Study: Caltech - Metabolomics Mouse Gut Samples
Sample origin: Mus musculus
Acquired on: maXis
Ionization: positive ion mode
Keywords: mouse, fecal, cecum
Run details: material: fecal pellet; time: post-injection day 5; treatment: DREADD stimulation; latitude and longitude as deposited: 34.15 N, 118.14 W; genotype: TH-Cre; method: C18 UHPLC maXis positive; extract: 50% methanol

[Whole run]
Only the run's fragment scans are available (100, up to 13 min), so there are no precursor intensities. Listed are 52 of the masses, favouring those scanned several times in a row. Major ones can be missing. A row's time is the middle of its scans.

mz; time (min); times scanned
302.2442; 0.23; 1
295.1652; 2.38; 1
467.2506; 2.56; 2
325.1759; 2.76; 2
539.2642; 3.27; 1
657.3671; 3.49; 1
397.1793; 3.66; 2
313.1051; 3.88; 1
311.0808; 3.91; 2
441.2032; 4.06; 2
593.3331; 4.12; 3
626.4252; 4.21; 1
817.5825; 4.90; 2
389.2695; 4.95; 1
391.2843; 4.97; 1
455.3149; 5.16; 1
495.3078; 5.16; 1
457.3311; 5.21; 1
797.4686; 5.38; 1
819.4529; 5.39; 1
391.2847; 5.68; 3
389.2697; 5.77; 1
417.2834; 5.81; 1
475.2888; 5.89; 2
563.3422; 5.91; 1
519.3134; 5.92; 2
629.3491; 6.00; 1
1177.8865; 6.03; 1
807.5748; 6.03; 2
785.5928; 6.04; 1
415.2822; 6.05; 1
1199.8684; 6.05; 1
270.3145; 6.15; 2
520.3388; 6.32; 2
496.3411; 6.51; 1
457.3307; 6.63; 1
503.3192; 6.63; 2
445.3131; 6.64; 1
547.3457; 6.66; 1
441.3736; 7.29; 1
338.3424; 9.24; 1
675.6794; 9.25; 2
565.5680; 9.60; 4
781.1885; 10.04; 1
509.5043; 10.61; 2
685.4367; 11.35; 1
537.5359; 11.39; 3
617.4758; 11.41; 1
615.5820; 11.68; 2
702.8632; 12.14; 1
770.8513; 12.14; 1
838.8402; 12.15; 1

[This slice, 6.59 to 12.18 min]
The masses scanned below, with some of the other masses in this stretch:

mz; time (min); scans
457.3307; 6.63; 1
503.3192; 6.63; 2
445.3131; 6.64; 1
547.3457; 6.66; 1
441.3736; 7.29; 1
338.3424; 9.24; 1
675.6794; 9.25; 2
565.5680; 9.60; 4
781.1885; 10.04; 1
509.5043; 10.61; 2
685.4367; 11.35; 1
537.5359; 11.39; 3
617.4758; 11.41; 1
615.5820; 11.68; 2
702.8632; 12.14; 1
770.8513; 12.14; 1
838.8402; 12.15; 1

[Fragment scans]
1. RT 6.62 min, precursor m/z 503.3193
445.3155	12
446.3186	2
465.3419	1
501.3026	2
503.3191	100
Best ion formula, uncertain: C24H48NaO9+.
Peak formulas, by exact mass:
  445.3155: C24H45O7+
  503.3191: C24H48NaO9+ (precursor)
Structure candidates for C24H48O9 [M+Na]+, most likely first:
  CCCCCCCCCCOCCOCCOCCOCCOCCOCCOCC(=O)O: 0.43
  none of these: 0.57

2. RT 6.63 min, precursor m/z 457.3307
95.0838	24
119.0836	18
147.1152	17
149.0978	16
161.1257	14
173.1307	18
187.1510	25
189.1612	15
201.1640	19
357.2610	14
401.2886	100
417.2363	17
Composition C29H45O4+; not identified further. A better scan would help confirm this. Much of the strong signal is not assigned to this ion.

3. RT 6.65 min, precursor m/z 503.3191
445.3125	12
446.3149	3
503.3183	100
Best ion formula, uncertain: C24H48NaO9+.
Peak formulas, by exact mass:
  445.3125: C22H46NaO7+ loss of C2H2O2
  503.3183: C24H48NaO9+ (precursor)
Structure candidates for C24H48O9 [M+Na]+, most likely first:
  CCCCCCCCCCOCCOCCOCCOCCOCCOCCOCC(=O)O: 0.43
  none of these: 0.57

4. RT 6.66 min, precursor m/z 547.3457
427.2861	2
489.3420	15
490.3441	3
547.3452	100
Ion C26H52NaO10+, likely [M+Na]+ of C26H52O10; structure open. A better scan would help confirm this.
Peak formulas, by exact mass:
  489.3420: C26H49O8+
  547.3452: C26H52NaO10+ (precursor)
Structure candidates for C26H52O10 [M+Na]+, most likely first:
  CCCCCCCCCCOCCOCCOCCOCCOCCOCCOCCOCC(=O)O: 0.33
  none of these: 0.67

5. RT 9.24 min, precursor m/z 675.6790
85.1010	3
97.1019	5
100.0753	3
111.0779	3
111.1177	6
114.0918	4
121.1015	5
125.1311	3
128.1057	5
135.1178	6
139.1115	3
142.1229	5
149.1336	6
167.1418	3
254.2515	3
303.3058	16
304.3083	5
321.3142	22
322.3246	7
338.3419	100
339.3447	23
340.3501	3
A weak lead: FA 22:1 amide, C22H43NO, [2M+H]+. Another ion of the same compound would help confirm this.
Peak formulas, by exact mass:
  97.1019: C7H13+
  121.1015: C9H13+
  128.1057: C7H14NO+
  142.1229: C8H16NO+
  321.3142: C22H41O+
  338.3419: C22H44NO+

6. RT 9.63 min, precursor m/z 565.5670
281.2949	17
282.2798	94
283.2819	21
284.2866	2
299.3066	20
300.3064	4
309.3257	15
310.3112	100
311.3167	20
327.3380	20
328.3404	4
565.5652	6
Best ion formula, uncertain: C36H73N2O2+. This spectrum alone may not be enough to confirm it.

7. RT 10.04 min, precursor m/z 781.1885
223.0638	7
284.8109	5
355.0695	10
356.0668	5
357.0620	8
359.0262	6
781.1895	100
Likely siloxane background ion. A better scan would help confirm this.

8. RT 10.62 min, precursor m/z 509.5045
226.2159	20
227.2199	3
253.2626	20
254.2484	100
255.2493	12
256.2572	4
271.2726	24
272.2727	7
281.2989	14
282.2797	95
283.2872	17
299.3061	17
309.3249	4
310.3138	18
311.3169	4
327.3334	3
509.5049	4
Composition C32H65N2O2+; not identified further. A better scan would help confirm this.

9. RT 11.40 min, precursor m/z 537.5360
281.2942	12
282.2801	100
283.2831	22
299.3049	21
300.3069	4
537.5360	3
Composition C34H69N2O2+; not identified further. A better scan would help confirm this.

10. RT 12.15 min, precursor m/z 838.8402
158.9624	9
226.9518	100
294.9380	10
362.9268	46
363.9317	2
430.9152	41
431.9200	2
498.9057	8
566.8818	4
Likely salt cluster ion.

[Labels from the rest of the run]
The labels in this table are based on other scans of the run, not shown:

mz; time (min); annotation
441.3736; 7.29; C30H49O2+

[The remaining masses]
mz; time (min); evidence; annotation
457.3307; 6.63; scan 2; probably C29H45O4+ (the spectrum may be mixed)
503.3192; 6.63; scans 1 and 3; tentatively C24H48NaO9+
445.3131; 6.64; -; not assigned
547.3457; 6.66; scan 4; probably C26H52O10 [M+Na]+
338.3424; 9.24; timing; probably [M+H]+ of the molecule that gives 675.6794 (tentatively FA 22:1 amide), usually a lab contaminant
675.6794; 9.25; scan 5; tentatively FA 22:1 amide, C22H43NO [2M+H]+, usually a lab contaminant
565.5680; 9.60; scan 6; tentatively C36H73N2O2+
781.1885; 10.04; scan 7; probably a siloxane background ion
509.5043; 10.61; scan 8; probably C32H65N2O2+
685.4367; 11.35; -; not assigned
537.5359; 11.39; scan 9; probably C34H69N2O2+
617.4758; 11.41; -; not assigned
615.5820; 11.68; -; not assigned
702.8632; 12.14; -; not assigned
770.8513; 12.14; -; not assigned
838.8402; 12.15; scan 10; probably a salt cluster ion

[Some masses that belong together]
- At 9.25 min, 2 masses probably come from one molecule, tentatively FA 22:1 amide (C22H43NO), usually a lab contaminant: 675.6794 [2M+H]+ and 338.3424 [M+H]+.